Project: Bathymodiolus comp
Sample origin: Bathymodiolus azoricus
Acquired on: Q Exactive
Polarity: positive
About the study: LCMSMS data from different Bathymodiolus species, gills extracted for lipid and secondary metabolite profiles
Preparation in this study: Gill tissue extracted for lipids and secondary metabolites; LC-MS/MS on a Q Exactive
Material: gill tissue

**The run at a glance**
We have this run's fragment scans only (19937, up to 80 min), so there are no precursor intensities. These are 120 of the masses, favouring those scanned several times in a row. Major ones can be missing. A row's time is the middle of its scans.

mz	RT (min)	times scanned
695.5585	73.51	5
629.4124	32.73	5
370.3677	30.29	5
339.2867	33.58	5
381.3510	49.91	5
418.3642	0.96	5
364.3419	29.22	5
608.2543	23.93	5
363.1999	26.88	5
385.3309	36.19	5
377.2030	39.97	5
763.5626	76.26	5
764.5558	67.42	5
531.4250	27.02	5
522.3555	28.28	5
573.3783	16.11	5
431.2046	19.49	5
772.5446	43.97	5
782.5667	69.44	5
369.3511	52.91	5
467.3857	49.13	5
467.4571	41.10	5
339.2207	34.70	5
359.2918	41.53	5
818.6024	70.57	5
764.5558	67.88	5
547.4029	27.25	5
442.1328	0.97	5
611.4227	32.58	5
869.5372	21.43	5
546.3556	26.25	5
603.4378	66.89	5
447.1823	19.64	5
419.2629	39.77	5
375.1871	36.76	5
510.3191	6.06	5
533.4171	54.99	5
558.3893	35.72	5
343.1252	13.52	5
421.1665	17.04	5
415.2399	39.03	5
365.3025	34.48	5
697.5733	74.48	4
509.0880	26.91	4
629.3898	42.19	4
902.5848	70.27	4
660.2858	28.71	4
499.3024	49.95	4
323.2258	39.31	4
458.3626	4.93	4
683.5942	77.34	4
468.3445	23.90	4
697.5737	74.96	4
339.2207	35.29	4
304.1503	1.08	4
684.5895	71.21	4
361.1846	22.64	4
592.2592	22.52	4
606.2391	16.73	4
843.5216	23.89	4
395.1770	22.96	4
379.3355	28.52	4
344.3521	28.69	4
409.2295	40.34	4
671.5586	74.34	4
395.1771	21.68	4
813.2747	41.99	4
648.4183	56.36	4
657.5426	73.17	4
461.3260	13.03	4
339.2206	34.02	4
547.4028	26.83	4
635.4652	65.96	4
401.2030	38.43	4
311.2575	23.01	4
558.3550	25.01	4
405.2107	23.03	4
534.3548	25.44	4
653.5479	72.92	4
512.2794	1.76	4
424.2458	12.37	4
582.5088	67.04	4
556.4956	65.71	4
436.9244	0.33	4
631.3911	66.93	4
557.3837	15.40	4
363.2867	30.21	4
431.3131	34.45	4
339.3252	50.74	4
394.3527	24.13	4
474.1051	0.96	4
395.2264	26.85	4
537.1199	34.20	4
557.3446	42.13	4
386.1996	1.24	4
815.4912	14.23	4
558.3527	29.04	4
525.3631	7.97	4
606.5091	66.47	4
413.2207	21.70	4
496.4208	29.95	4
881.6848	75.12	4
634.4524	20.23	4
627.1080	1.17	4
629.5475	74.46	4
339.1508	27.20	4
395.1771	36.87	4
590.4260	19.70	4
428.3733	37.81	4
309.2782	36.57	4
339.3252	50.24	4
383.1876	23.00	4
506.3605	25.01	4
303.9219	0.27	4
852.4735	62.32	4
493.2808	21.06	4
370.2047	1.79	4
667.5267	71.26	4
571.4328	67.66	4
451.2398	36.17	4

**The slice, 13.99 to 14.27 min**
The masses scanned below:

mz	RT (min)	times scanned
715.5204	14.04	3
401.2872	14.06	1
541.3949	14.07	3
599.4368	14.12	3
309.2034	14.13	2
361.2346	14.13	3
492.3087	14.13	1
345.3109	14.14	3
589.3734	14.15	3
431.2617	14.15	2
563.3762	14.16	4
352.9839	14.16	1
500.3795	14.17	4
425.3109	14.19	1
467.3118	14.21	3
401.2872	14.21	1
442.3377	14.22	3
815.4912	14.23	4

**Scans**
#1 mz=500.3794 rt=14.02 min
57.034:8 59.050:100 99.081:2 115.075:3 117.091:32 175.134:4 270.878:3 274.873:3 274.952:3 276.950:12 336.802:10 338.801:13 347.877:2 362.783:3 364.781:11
PPG (8), CC(O)COC(C)COC(C)COC(C)COC(C)COC(C)COC(C)COC(C)CO or a close isomer (C24H50O9, [M+NH4]+).
Possible structures for C24H50O9 [M+NH4]+ (probability):
40% PPG (8), CC(O)COC(C)COC(C)COC(C)COC(C)COC(C)COC(C)COC(C)CO
10% CC(O)COC(C)COC(C)COC(C)COCC(C)OCC(C)OCC(C)OCC(C)O
50% not listed
Fragment ions:
57.034: C3H5O+
59.050: C3H7O+
117.091: C6H13O2+

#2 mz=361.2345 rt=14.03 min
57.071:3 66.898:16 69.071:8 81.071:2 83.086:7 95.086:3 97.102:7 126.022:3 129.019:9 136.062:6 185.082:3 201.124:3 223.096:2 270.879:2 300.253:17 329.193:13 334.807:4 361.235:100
Low-mass fragments fit 136.062 C5H6N5+, 129.019 C5H5O4+, 97.102 C7H13+, 95.086 C7H11+, 83.086 C6H11+, 81.071 C6H9+, 69.071 C5H9+. Possible markers: 136.062 (protonated adenine). Formula: undetermined. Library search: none.

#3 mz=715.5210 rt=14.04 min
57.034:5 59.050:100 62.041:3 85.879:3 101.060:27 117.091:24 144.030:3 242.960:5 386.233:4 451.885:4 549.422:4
[M+H]+ of C36H74O13, probably PPG (12), CC(O)COC(C)COC(C)COC(C)COC(C)COC(C)COC(C)COC(C)COC(C)COC(C)COC(C)COC(C)CO.
Possible structures for C36H74O13 [M+H]+ (probability):
89% PPG (12), CC(O)COC(C)COC(C)COC(C)COC(C)COC(C)COC(C)COC(C)COC(C)COC(C)COC(C)COC(C)CO
11% not listed
Fragment ions:
57.034: C3H5O+
59.050: C3H7O+
101.060: C5H9O2+
117.091: C6H13O2+

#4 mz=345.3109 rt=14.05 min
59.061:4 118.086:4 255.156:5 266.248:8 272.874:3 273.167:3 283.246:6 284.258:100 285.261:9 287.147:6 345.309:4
Ranked ion formulas (unconfirmed): C19H41N2O3+, score 0.42. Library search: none.

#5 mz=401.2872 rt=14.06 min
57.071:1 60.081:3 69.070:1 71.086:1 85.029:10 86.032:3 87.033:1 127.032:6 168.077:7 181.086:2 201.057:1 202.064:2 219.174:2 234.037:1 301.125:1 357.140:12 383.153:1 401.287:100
Low-mass fragments fit 85.029 C4H5O2+, 71.086 C5H11+, 69.070 C5H9+, 60.081 C3H10N+, 57.071 C4H9+. Possible markers: 85.029 (the acylcarnitine marker). Formula: undetermined. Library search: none.

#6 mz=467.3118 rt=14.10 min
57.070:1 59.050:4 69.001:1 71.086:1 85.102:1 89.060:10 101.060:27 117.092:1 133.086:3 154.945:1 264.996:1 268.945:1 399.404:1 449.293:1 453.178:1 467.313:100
Low-mass fragments fit 133.086 C6H13O3+, 101.060 C5H9O2+, 89.060 C4H9O2+, 59.050 C3H7O+. Possible markers: 89.060 (polyethylene glycol unit). Ranked ion formulas (unconfirmed): C23H48O7P+, score 0.19. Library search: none.

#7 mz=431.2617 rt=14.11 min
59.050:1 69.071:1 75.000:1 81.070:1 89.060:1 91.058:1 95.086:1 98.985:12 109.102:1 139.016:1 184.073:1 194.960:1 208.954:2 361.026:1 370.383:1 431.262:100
Tentative composition C20H40NaO8+. This ion alone may not settle the call.
Fragment ions:
59.050: C3H7O+
69.071: C5H9+
81.070: C6H9+
89.060: C4H9O2+
95.086: C7H11+
109.102: C8H13+
431.262: C20H40NaO8+ (precursor)

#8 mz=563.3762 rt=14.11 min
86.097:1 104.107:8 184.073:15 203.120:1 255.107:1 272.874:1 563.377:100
Low-mass fragments fit 104.107 C5H14NO+, 86.097 C5H12N+. Possible markers: 104.107 (choline). Formula: undetermined. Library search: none.

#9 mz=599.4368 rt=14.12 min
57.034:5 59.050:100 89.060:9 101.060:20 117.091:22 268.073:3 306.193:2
[M+H]+ of C30H62O11; a weak lead is CC(O)COC(C)COC(C)COC(C)COC(C)COCC(C)OCC(C)OCC(C)OCC(C)OCC(C)O or something close to it.
Fragment ions:
57.034: C3H5O+
59.050: C3H7O+
89.060: C4H9O2+
101.060: C5H9O2+
117.091: C6H13O2+

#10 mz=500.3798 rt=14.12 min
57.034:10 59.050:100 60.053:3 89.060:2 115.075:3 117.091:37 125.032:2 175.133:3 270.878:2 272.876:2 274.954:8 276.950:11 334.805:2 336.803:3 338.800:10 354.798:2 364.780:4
PPG (8), CC(O)COC(C)COC(C)COC(C)COC(C)COC(C)COC(C)COC(C)CO or a close isomer (C24H50O9, [M+NH4]+).
Possible structures for C24H50O9 [M+NH4]+ (probability):
40% PPG (8), CC(O)COC(C)COC(C)COC(C)COC(C)COC(C)COC(C)COC(C)CO
10% CC(O)COC(C)COC(C)COC(C)COCC(C)OCC(C)OCC(C)OCC(C)O
50% not listed
Fragment ions:
57.034: C3H5O+
59.050: C3H7O+
117.091: C6H13O2+

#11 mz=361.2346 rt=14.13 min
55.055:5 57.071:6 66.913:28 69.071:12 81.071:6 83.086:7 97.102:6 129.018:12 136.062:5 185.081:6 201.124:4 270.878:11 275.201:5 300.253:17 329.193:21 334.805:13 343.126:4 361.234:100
Low-mass fragments fit 136.062 C5H6N5+, 97.102 C7H13+, 83.086 C6H11+, 81.071 C6H9+, 69.071 C5H9+, 57.071 C4H9+, 55.055 C4H7+. Possible markers: 136.062 (protonated adenine). Formula: undetermined. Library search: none.

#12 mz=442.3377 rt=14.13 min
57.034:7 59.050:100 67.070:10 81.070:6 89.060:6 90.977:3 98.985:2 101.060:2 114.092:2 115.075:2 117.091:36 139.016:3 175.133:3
PPG (7), CC(O)COC(C)COC(C)COC(C)COC(C)COC(C)COC(C)CO or a close isomer (C21H44O8, [M+NH4]+). Likely class: Organooxygen compounds.
Possible structures for C21H44O8 [M+NH4]+ (probability):
33% PPG (7), CC(O)COC(C)COC(C)COC(C)COC(C)COC(C)COC(C)CO
6% CC(O)COCC(C)OCC(C)OCC(C)OCC(C)OCC(C)OCC(C)O
61% not listed
Fragment ions:
57.034: C3H5O+
59.050: C3H7O+
81.070: C6H9+
89.060: C4H9O2+
117.091: C6H13O2+

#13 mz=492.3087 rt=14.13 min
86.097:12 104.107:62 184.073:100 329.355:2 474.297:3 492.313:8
lysophosphatidylcholine; LPC 16:2; C24H46NO7P; [M+H]+. The chain is known only by its carbons and double bonds.
Fragment ions:
86.097: C5H12N+
104.107: C5H14NO+
184.073: C5H15NO4P+
492.313: C24H47NO7P+ (precursor)

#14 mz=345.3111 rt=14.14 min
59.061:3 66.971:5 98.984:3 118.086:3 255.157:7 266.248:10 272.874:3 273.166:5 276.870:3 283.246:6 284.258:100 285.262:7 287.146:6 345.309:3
Ranked ion formulas (unconfirmed): C19H41N2O3+, score 0.38. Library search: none.

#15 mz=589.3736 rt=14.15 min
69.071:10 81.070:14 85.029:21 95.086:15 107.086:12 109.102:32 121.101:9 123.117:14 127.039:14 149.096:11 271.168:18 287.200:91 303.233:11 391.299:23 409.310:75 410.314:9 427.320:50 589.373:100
Likely formula C34H52O8 ([M+H]+, ion C34H53O8+).
Fragment ions:
69.071: C5H9+
81.070: C6H9+
85.029: C4H5O2+
95.086: C7H11+
107.086: C8H11+
109.102: C8H13+
121.101: C9H13+
123.117: C9H15+
127.039: C6H7O3+
149.096: C10H13O+
287.200: C19H27O2+
303.233: C20H31O2+
391.299: C28H39O+
409.310: C28H41O2+
427.320: C28H43O3+
589.373: C34H53O8+ (precursor)

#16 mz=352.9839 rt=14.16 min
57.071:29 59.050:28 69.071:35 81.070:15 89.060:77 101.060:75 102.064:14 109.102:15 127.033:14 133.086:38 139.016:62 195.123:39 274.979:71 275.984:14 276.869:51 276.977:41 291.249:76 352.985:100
Low-mass fragments fit 133.086 C6H13O3+, 109.102 C8H13+, 101.060 C5H9O2+, 89.060 C4H9O2+, 81.070 C6H9+, 69.071 C5H9+, 59.050 C3H7O+, 57.071 C4H9+. Possible markers: 133.086 (polyethylene glycol unit), 89.060 (polyethylene glycol unit). Formula: undetermined. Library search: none.

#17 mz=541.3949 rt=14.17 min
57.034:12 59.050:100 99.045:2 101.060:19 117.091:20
[M+H]+ of C27H56O10, probably PPG (9), CC(O)COC(C)COC(C)COC(C)COC(C)COC(C)COC(C)COC(C)COC(C)CO.
Possible structures for C27H56O10 [M+H]+ (probability):
71% PPG (9), CC(O)COC(C)COC(C)COC(C)COC(C)COC(C)COC(C)COC(C)COC(C)CO
29% not listed
Fragment ions:
57.034: C3H5O+
59.050: C3H7O+
101.060: C5H9O2+
117.091: C6H13O2+

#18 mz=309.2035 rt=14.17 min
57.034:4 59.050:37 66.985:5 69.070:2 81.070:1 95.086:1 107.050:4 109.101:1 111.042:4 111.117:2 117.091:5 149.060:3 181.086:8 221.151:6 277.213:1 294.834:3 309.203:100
Tentatively 2,2,4-Trimethyl-1,3-pentadienol diisobutyrate, CC(C)C(=O)OCC(C)(C)C(OC(=O)C(C)C)C(C)C (C16H30O4, [M+Na]+).
Possible structures for C16H30O4 [M+Na]+ (probability):
51% 2,2,4-Trimethyl-1,3-pentadienol diisobutyrate, CC(C)C(=O)OCC(C)(C)C(OC(=O)C(C)C)C(C)C
49% not listed
Fragment ions:
57.034: C3H5O+
59.050: C3H7O+
69.070: C5H9+
107.050: C7H7O+
111.042: C4H8NaO2+
111.117: C8H15+
117.091: C6H13O2+
221.151: C12H22NaO2+
309.203: C16H30NaO4+ (precursor)

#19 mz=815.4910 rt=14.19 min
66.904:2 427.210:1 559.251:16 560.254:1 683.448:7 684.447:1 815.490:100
Likely formula C44H72O12 ([M+Na]+, ion C44H72NaO12+).

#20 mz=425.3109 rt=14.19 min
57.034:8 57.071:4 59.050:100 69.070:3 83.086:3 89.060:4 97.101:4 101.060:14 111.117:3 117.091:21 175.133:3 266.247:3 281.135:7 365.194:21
[M+H]+ of C21H44O8, probably PPG (7), CC(O)COC(C)COC(C)COC(C)COC(C)COC(C)COC(C)CO.
Possible structures for C21H44O8 [M+H]+ (probability):
70% PPG (7), CC(O)COC(C)COC(C)COC(C)COC(C)COC(C)COC(C)CO
30% not listed
Fragment ions:
57.034: C3H5O+
57.071: C4H9+
59.050: C3H7O+
101.060: C5H9O2+
117.091: C6H13O2+

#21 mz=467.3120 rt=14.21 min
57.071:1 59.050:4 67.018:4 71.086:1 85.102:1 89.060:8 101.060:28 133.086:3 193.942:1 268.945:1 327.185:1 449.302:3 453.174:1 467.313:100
Losses from the precursor: H2O to 449.302. Ranked ion formulas (unconfirmed): C25H43N2O6+, score 0.71. If right, neutral C25H42N2O6, [M+H]+. Assuming C25H43N2O6+: fragment formulas: 449.302 C25H41N2O5+, 101.060 C5H9O2+, 71.086 C5H11+, 67.018 C4H3O+, 59.050 C3H7O+. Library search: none.

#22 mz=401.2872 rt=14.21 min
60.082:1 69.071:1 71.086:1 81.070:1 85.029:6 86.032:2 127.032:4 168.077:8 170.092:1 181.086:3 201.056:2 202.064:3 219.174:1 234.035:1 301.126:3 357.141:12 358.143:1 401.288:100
Tentative composition C18H37N6O4+. The call may need more than this one scan.

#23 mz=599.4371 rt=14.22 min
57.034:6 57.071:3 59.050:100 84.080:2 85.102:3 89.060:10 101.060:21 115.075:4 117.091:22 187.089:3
[M+H]+ of C30H62O11; a weak lead is CC(O)COC(C)COC(C)COC(C)COC(C)COCC(C)OCC(C)OCC(C)OCC(C)OCC(C)O or something close to it.
Fragment ions:
57.034: C3H5O+
59.050: C3H7O+
89.060: C4H9O2+
101.060: C5H9O2+
115.075: C6H11O2+
117.091: C6H13O2+

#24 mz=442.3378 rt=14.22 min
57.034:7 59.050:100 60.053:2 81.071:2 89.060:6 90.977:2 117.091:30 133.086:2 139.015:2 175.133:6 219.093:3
PPG (7), CC(O)COC(C)COC(C)COC(C)COC(C)COC(C)COC(C)CO or a close isomer (C21H44O8, [M+NH4]+).
Possible structures for C21H44O8 [M+NH4]+ (probability):
33% PPG (7), CC(O)COC(C)COC(C)COC(C)COC(C)COC(C)COC(C)CO
6% CC(O)COCC(C)OCC(C)OCC(C)OCC(C)OCC(C)OCC(C)O
61% not listed
Fragment ions:
57.034: C3H5O+
59.050: C3H7O+
89.060: C4H9O2+
117.091: C6H13O2+
175.133: C9H19O3+

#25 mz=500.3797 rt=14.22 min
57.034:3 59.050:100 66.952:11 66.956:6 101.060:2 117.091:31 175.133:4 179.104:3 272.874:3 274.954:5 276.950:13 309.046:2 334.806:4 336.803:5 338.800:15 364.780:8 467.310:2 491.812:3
PPG (8), CC(O)COC(C)COC(C)COC(C)COC(C)COC(C)COC(C)COC(C)CO or a close isomer (C24H50O9, [M+NH4]+).
Possible structures for C24H50O9 [M+NH4]+ (probability):
39% PPG (8), CC(O)COC(C)COC(C)COC(C)COC(C)COC(C)COC(C)COC(C)CO
10% CC(O)COC(C)COC(C)COC(C)COCC(C)OCC(C)OCC(C)OCC(C)O
51% not listed
Fragment ions:
59.050: C3H7O+
117.091: C6H13O2+
175.133: C9H19O3+

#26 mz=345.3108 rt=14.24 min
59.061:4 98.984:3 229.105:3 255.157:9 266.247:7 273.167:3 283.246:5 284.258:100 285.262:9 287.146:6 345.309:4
Ranked ion formulas (unconfirmed): C19H41N2O3+, score 0.39. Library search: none.

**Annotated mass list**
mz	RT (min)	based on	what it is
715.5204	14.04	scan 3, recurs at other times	likely PPG (12), C36H74O13 [M+H]+, usually a lab contaminant (perhaps background, or a peak's tail)
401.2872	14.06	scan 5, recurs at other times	unassigned (perhaps background, or a peak's tail)
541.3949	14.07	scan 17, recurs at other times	likely PPG (9), C27H56O10 [M+H]+, usually a lab contaminant (perhaps background, or a peak's tail)
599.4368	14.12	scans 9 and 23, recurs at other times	tentatively CC(O)COC(C)COC(C)COC(C)COC(C)COCC(C)OCC(C)OCC(C)OCC(C)OCC(C)O or an isomer, C30H62O11 [M+H]+, usually a lab contaminant (perhaps background, or a peak's tail)
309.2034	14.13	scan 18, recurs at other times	tentatively 2,2,4-Trimethyl-1,3-pentadienol diisobutyrate, C16H30O4 [M+Na]+, usually a lab contaminant (perhaps background, or a peak's tail)
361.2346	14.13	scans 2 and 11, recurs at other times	unassigned (perhaps background, or a peak's tail)
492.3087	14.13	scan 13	LPC 16:2, C24H46NO7P [M+H]+
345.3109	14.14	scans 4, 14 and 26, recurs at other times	unassigned (perhaps background, or a peak's tail)
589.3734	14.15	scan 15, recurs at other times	probably C34H52O8 [M+H]+ (perhaps background, or a peak's tail)
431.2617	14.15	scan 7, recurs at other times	tentatively C20H40NaO8+ (perhaps background, or a peak's tail)
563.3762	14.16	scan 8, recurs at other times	unassigned (perhaps background, or a peak's tail)
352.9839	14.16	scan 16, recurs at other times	unassigned (perhaps background, or a peak's tail)
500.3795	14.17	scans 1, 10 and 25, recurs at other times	PPG (8) or an isomer, C24H50O9 [M+NH4]+, usually a lab contaminant (perhaps background, or a peak's tail)
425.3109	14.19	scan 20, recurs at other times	likely PPG (7), C21H44O8 [M+H]+, usually a lab contaminant (perhaps background, or a peak's tail)
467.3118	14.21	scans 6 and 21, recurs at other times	unassigned (perhaps background, or a peak's tail)
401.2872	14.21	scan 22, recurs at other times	tentatively C18H37N6O4+ (perhaps background, or a peak's tail)
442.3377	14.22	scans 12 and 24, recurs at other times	PPG (7) or an isomer, C21H44O8 [M+NH4]+, usually a lab contaminant (perhaps background, or a peak's tail)
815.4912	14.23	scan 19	probably C44H72O12 [M+Na]+